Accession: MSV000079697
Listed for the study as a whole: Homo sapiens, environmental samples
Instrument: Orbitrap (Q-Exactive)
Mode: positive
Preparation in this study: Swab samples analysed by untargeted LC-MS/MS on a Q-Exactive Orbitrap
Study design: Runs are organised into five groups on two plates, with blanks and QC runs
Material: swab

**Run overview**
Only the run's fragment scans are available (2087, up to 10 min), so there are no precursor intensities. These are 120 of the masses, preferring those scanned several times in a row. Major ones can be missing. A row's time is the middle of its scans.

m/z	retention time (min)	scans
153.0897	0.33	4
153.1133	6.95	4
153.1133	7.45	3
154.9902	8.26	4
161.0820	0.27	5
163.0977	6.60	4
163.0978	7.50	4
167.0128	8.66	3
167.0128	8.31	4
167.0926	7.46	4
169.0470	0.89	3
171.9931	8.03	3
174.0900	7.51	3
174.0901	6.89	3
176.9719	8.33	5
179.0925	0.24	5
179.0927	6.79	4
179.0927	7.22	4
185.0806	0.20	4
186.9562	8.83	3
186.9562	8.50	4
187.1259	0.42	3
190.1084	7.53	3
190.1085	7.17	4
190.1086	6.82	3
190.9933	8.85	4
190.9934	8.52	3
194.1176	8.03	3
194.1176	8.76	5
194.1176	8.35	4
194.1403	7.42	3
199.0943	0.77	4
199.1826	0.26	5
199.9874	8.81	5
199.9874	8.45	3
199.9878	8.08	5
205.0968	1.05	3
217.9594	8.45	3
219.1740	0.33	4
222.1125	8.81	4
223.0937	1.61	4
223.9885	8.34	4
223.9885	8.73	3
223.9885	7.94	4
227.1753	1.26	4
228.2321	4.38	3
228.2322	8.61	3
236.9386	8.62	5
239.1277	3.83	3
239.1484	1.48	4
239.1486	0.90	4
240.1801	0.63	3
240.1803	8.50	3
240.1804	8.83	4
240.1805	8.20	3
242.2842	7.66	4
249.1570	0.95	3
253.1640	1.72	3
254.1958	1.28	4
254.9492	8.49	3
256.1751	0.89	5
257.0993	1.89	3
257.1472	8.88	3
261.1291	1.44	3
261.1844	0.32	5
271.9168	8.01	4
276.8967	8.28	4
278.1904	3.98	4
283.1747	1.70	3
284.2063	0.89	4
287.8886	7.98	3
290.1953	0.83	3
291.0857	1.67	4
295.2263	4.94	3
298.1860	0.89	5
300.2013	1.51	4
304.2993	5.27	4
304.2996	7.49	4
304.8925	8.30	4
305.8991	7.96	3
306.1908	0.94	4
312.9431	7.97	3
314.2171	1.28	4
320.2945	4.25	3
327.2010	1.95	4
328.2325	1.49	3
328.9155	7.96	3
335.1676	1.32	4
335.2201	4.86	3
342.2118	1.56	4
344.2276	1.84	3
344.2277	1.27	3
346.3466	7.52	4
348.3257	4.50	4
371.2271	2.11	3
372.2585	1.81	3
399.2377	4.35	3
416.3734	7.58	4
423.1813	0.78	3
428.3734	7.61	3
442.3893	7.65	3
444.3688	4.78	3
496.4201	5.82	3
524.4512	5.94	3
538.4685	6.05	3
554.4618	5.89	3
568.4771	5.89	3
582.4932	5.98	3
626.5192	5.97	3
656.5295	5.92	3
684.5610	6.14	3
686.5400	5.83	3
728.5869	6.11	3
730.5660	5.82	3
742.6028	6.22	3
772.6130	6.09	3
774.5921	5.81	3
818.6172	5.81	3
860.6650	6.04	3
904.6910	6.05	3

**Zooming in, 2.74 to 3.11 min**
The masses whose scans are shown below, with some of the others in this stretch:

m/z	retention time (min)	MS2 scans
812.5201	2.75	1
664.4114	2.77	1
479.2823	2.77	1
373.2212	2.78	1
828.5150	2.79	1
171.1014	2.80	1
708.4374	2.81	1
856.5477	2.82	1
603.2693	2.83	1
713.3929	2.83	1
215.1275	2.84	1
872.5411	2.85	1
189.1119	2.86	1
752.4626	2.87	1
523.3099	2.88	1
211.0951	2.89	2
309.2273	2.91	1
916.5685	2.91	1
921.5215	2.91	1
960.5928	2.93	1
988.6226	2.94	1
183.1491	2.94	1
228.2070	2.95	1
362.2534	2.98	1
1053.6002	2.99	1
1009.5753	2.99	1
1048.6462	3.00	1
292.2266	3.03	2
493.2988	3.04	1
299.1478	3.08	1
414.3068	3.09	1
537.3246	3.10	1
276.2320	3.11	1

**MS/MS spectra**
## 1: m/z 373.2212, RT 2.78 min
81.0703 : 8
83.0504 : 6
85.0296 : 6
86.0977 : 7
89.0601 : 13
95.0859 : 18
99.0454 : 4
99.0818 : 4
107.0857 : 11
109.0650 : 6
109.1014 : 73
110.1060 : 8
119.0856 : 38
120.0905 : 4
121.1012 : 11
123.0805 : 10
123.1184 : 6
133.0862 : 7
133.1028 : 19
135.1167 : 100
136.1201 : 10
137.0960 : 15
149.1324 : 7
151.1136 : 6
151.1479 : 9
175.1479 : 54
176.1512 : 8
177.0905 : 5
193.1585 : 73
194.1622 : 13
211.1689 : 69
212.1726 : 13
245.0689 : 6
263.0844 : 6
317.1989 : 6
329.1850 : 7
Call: C19H33O7+; most likely C19H32O7 as [M+H]+. No structure assigned. Estimated probability 0.97. Class: Fatty Acyls.
Peak formulas, by exact mass:
81.0703 C6H9+
89.0601 C4H9O2+
95.0859 C7H11+
107.0857 C8H11+
109.0650 C7H9O+
109.1014 C8H13+
119.0856 C9H11+
121.1012 C9H13+
123.0805 C8H11O+
135.1167 C10H15+
137.0960 C9H13O+
149.1324 C11H17+
151.1479 C11H19+
175.1479 C13H19+
177.0905 C11H13O2+
193.1585 C13H21O+
211.1689 C13H23O2+
Candidates for C19H32O7 [M+H]+, with the chance of each:
CC1=CC(=O)CC(C)(C)C1CCC(C)OC1OC(CO)C(O)C(O)C1O 12%
none of these 88%

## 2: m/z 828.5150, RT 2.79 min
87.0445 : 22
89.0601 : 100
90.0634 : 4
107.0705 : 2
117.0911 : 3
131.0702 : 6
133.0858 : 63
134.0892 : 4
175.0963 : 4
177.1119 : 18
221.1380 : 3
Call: Likely OCCOCCOCCOCCOCCOCCOCCOCCOCCOCCOCCOCCOCCOCCOCCOCCOCCOCCO (C36H74O19, [M+NH4]+). Estimated probability 0.70. Class: Organooxygen compounds.
Peak formulas, by exact mass:
87.0445 C4H7O2+
89.0601 C4H9O2+
131.0702 C6H11O3+
175.0963 C8H15O4+
Candidates for C36H74O19 [M+NH4]+, with the chance of each:
OCCOCCOCCOCCOCCOCCOCCOCCOCCOCCOCCOCCOCCOCCOCCOCCOCCOCCO 70%
none of these 30%

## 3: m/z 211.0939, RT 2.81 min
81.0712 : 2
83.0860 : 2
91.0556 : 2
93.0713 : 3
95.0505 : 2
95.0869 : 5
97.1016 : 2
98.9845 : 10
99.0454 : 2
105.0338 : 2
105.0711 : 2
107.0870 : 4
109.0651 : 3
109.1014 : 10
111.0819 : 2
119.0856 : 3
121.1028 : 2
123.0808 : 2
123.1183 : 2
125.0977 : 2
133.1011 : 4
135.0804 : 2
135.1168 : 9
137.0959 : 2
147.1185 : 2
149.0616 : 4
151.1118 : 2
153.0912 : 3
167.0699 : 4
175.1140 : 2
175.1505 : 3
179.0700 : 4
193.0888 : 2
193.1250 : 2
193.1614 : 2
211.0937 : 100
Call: Tentative composition C9H16NaO4+. A better scan would help confirm this.

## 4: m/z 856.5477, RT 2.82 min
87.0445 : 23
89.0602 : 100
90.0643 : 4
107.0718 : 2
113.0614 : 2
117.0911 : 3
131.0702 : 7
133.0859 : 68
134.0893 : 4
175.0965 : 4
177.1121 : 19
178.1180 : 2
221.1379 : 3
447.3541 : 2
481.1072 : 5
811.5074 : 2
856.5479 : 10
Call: Tentative composition C38H82NO19+. Estimated probability 0.66. Class: Organooxygen compounds.
Peak formulas, by exact mass:
87.0445 C4H7O2+
89.0602 C4H9O2+
131.0702 C6H11O3+
175.0965 C8H15O4+
856.5479 C38H82NO19+ (precursor)
Candidates for C38H78O19 [M+NH4]+, with the chance of each:
CCC(CO)(COCCOCCOCCOCCOCCOCCOCCOCCO)COCCOCCOCCOCCOCCOCCOCCOCCO (in silico) 8%
OCCOCCOCCOCCOCCOCCOCCOCCOCCCCOCCOCCOCCOCCOCCOCCOCCOCCOCCO 4%
none of these 88%

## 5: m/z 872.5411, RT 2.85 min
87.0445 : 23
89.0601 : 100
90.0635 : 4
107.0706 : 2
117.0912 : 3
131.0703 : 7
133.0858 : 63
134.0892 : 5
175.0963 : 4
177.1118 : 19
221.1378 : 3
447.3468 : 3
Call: Likely OCCOCCOCCOCCOCCOCCOCCOCCOCCOCCOCCOCCOCCOCCOCCOCCOCCOCCOCCO (C38H78O20, [M+NH4]+). Estimated probability 0.73. Class: Organooxygen compounds.
Peak formulas, by exact mass:
87.0445 C4H7O2+
89.0601 C4H9O2+
131.0703 C6H11O3+
Candidates for C38H78O20 [M+NH4]+, with the chance of each:
OCCOCCOCCOCCOCCOCCOCCOCCOCCOCCOCCOCCOCCOCCOCCOCCOCCOCCOCCO 73%
none of these 27%

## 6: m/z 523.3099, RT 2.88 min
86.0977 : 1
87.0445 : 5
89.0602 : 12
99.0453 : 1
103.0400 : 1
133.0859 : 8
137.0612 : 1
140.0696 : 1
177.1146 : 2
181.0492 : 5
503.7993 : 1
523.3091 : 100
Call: Fragments with one fitting formula: 89.0602 C4H9O2+, 87.0445 C4H7O2+. Possible markers: 89.0602 (polyethylene glycol unit).

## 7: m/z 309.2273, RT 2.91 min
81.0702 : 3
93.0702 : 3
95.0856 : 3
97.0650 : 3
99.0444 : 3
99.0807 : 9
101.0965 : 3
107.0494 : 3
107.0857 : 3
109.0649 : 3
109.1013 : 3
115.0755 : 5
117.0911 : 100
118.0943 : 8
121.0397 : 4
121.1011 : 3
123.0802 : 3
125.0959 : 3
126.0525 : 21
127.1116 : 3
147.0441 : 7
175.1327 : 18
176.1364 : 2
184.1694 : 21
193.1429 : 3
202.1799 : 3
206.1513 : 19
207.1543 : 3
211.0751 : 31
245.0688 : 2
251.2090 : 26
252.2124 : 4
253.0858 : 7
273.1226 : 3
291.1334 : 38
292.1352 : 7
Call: C15H33O6+; most likely C15H32O6 as [M+H]+. No structure assigned. Estimated probability 0.87. Class: Organooxygen compounds. A better scan would help confirm this.
Peak formulas, by exact mass:
99.0807 C6H11O+
115.0755 C6H11O2+
117.0911 C6H13O2+
175.1327 C9H19O3+
Candidates for C15H32O6 [M+H]+, with the chance of each:
PPG (5), CC(O)COC(C)COC(C)COC(C)COC(C)CO 24%
OCCCOCCCOCCCOCCCOCCCO 5%
CC(O)COCC(C)OC(C)COCC(C)OC(C)CO 3%
none of these 68%

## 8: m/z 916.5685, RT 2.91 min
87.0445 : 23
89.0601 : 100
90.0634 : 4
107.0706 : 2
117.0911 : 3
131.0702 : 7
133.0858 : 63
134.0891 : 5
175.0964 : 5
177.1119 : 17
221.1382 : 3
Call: Likely OCCOCCOCCOCCOCCOCCOCCOCCOCCOCCOCCOCCOCCOCCOCCOCCOCCOCCOCCOCCO (C40H82O21, [M+NH4]+). Estimated probability 0.77.
Peak formulas, by exact mass:
87.0445 C4H7O2+
89.0601 C4H9O2+
131.0702 C6H11O3+
175.0964 C8H15O4+
Candidates for C40H82O21 [M+NH4]+, with the chance of each:
OCCOCCOCCOCCOCCOCCOCCOCCOCCOCCOCCOCCOCCOCCOCCOCCOCCOCCOCCOCCO 77%
none of these 23%

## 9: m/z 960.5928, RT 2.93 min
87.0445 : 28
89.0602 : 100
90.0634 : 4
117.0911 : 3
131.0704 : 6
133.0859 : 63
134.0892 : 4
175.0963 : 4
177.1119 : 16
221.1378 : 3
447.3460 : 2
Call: Likely OCCOCCOCCOCCOCCOCCOCCOCCOCCOCCOCCOCCOCCOCCOCCOCCOCCOCCOCCOCCOCCO (C42H86O22, [M+NH4]+). Estimated probability 0.77. Class: Organooxygen compounds.
Peak formulas, by exact mass:
87.0445 C4H7O2+
89.0602 C4H9O2+
131.0704 C6H11O3+
175.0963 C8H15O4+
Candidates for C42H86O22 [M+NH4]+, with the chance of each:
OCCOCCOCCOCCOCCOCCOCCOCCOCCOCCOCCOCCOCCOCCOCCOCCOCCOCCOCCOCCOCCO 77%
none of these 23%

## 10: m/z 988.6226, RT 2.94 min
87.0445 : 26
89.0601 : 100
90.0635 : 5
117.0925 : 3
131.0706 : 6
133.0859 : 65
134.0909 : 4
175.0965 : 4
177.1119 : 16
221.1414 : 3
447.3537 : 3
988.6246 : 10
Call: Tentative composition C44H94NO22+. Estimated probability 0.52.
Peak formulas, by exact mass:
87.0445 C4H7O2+
89.0601 C4H9O2+
131.0706 C6H11O3+
175.0965 C8H15O4+
988.6246 C44H94NO22+ (precursor)
Candidates for C44H90O22 [M+NH4]+, with the chance of each:
OCCOCCOCCOCCOCCOCCOCCOCCOCCOCCOCCCCOCCOCCOCCOCCOCCOCCOCCOCCOCCOCCO 8%
CCOCCOCCOCCOCCOCCOCCOCCOCCOCCOCCOCCOCCOCCOCCOCCOCCOCCOCCOCCOCCOCCO (in silico) 8%
none of these 84%

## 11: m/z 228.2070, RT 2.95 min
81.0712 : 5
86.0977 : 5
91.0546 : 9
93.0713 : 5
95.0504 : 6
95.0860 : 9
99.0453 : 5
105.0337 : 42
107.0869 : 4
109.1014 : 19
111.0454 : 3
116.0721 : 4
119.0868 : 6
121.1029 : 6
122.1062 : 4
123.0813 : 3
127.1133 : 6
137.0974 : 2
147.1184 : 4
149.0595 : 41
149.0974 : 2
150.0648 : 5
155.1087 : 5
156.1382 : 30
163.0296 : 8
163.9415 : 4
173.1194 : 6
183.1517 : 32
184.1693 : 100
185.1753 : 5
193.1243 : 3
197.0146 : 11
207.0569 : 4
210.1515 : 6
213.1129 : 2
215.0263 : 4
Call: Tentative composition C12H26N3O+. A better scan would help confirm this. Estimated probability 0.84.
Peak formulas, by exact mass:
91.0546 C7H7+
95.0860 C7H11+
105.0337 C7H5O+
109.1014 C8H13+
156.1382 C9H18NO+
184.1693 C11H22NO+

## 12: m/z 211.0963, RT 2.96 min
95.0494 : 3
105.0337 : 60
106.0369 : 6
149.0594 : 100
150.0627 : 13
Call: Likely 2-(2-Hydroxyethoxy)ethyl benzoate, O=C(OCCOCCO)c1ccccc1 (C11H14O4, [M+H]+). Estimated probability 0.76. Class: Benzene and substituted derivatives.
Peak formulas, by exact mass:
105.0337 C7H5O+ benzoyl
149.0594 C9H9O2+
Candidates for C11H14O4 [M+H]+, with the chance of each:
2-(2-Hydroxyethoxy)ethyl benzoate, O=C(OCCOCCO)c1ccccc1 76%
none of these 24%

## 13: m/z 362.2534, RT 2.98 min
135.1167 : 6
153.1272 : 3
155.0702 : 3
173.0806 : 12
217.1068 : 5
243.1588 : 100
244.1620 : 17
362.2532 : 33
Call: C18H36NO6+; most likely C18H32O6 as [M+NH4]+. No structure assigned. A better scan would help confirm this. Estimated probability 0.90.
Peak formulas, by exact mass:
135.1167 C10H15+
173.0806 C8H13O4+
217.1068 C10H17O5+
243.1588 C13H23O4+
362.2532 C18H36NO6+ (precursor)

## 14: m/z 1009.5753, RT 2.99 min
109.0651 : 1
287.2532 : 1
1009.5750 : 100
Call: Tentative composition C44H90NaO23+. Another ion of the same compound would help confirm this.

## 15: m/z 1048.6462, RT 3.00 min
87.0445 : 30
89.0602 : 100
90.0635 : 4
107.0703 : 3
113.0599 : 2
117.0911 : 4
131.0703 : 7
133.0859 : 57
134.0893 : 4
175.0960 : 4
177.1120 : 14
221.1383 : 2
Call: [M+NH4]+ of C46H94O24; best candidate, uncertain: OCCOCCOCCOCCOCCOCCOCCOCCOCCOCCOCCOCCOCCOCCOCCOCCOCCOCCOCCOCCOCCOCCOCCO. Estimated probability 0.67.
Peak formulas, by exact mass:
87.0445 C4H7O2+
89.0602 C4H9O2+
117.0911 C6H13O2+
131.0703 C6H11O3+
175.0960 C8H15O4+
Candidates for C46H94O24 [M+NH4]+, with the chance of each:
OCCOCCOCCOCCOCCOCCOCCOCCOCCOCCOCCOCCOCCOCCOCCOCCOCCOCCOCCOCCOCCOCCOCCO 67%
none of these 33%

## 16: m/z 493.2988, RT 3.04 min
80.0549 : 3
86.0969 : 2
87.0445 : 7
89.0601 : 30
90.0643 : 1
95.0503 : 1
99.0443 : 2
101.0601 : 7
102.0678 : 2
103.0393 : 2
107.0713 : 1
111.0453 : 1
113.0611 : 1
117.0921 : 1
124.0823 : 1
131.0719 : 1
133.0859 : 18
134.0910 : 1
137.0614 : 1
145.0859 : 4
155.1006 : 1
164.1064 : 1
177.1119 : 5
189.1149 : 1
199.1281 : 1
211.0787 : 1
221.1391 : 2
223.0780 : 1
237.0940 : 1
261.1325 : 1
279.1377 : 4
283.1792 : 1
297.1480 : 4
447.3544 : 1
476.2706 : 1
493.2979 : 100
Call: Fragments with one fitting formula: 145.0859 C7H13O3+, 103.0393 C4H7O3+, 101.0601 C5H9O2+, 99.0443 C5H7O2+, 89.0601 C4H9O2+, 87.0445 C4H7O2+, 86.0969 C5H12N+. Possible markers: 89.0601 (polyethylene glycol unit).

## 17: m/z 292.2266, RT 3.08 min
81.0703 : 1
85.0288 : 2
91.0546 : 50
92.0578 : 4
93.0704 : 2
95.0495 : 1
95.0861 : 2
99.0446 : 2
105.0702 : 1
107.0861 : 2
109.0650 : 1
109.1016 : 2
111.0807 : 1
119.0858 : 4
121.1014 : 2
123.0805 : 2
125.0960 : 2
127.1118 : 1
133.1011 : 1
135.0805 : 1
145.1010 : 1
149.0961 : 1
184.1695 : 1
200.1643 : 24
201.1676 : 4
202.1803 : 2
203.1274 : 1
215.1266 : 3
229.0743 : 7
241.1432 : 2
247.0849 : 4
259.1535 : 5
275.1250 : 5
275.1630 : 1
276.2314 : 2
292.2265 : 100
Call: C18H30NO2+; most likely C18H30NO2 as [M]+. No structure assigned. Estimated probability 0.87.
Peak formulas, by exact mass:
85.0288 C4H5O2+
91.0546 C7H7+
99.0446 C5H7O2+
107.0861 C8H11+
119.0858 C9H11+
125.0960 C8H13O+
200.1643 C11H22NO2+
202.1803 C11H24NO2+
292.2265 C18H30NO2+ (precursor)
Candidates for C18H30NO2 [M]+, with the chance of each:
C[N+](C)(CCCCCCCCC(=O)O)Cc1ccccc1 (in silico) 21%
none of these 79%

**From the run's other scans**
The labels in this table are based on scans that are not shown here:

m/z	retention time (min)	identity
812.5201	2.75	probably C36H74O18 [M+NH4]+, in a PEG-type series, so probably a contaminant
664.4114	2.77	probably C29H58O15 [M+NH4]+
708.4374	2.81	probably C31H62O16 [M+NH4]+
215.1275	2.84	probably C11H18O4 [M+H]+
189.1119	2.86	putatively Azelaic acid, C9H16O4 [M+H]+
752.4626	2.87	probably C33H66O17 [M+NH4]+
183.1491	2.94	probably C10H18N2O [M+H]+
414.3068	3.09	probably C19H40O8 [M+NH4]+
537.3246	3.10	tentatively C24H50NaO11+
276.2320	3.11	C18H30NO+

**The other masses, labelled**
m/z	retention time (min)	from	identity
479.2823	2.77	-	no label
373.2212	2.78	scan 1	probably C19H32O7 [M+H]+
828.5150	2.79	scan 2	likely OCCOCCOCCOCCOCCOCCOCCOCCOCCOCCOCCOCCOCCOCCOCCOCCOCCOCCO, C36H74O19 [M+NH4]+, usually a lab contaminant
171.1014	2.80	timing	probably [M+H-H2O]+ of the molecule that gives 189.1119 (putatively Azelaic acid)
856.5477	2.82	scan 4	tentatively C38H82NO19+, in a PEG-type series, so probably a contaminant
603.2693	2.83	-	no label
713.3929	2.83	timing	probably [M+Na]+ of the molecule that gives 708.4374 (C31H62O16)
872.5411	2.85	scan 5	likely OCCOCCOCCOCCOCCOCCOCCOCCOCCOCCOCCOCCOCCOCCOCCOCCOCCOCCOCCO, C38H78O20 [M+NH4]+, usually a lab contaminant
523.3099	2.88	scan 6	no label
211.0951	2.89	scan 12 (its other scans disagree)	likely 2-(2-Hydroxyethoxy)ethyl benzoate, C11H14O4 [M+H]+, usually a lab contaminant
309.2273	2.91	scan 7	probably C15H32O6 [M+H]+
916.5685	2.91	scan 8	likely OCCOCCOCCOCCOCCOCCOCCOCCOCCOCCOCCOCCOCCOCCOCCOCCOCCOCCOCCOCCO, C40H82O21 [M+NH4]+, usually a lab contaminant
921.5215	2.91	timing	probably [M+Na]+ of the molecule that gives 916.5685 (C40H82O21), usually a lab contaminant
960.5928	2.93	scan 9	likely OCCOCCOCCOCCOCCOCCOCCOCCOCCOCCOCCOCCOCCOCCOCCOCCOCCOCCOCCOCCOCCO, C42H86O22 [M+NH4]+, usually a lab contaminant
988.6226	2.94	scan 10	tentatively C44H94NO22+
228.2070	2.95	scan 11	tentatively C12H26N3O+
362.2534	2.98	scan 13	probably C18H32O6 [M+NH4]+
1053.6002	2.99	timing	probably [M+Na]+ of the molecule that gives 1048.6462 (C46H94O24), usually a lab contaminant
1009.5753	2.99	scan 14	tentatively C44H90NaO23+
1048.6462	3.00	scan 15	tentatively OCCOCCOCCOCCOCCOCCOCCOCCOCCOCCOCCOCCOCCOCCOCCOCCOCCOCCOCCOCCOCCOCCOCCO, C46H94O24 [M+NH4]+, usually a lab contaminant
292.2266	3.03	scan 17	probably C18H30NO2 [M]+
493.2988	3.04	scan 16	no label
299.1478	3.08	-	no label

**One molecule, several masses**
- At 2.81 min, 2 masses probably come from one molecule, C31H62O16: 708.4374 [M+NH4]+ and 713.3929 [M+Na]+.
- At 2.86 min, 2 masses probably come from one molecule, putatively Azelaic acid (C9H16O4): 189.1119 [M+H]+ and 171.1014 [M+H-H2O]+.
- At 2.91 min, 2 masses probably come from one molecule, likely OCCOCCOCCOCCOCCOCCOCCOCCOCCOCCOCCOCCOCCOCCOCCOCCOCCOCCOCCOCCO (C40H82O21), usually a lab contaminant: 916.5685 [M+NH4]+ and 921.5215 [M+Na]+.
- At 3.00 min, 2 masses probably come from one molecule, tentatively OCCOCCOCCOCCOCCOCCOCCOCCOCCOCCOCCOCCOCCOCCOCCOCCOCCOCCOCCOCCOCCOCCOCCO (C46H94O24), usually a lab contaminant: 1048.6462 [M+NH4]+ and 1053.6002 [M+Na]+.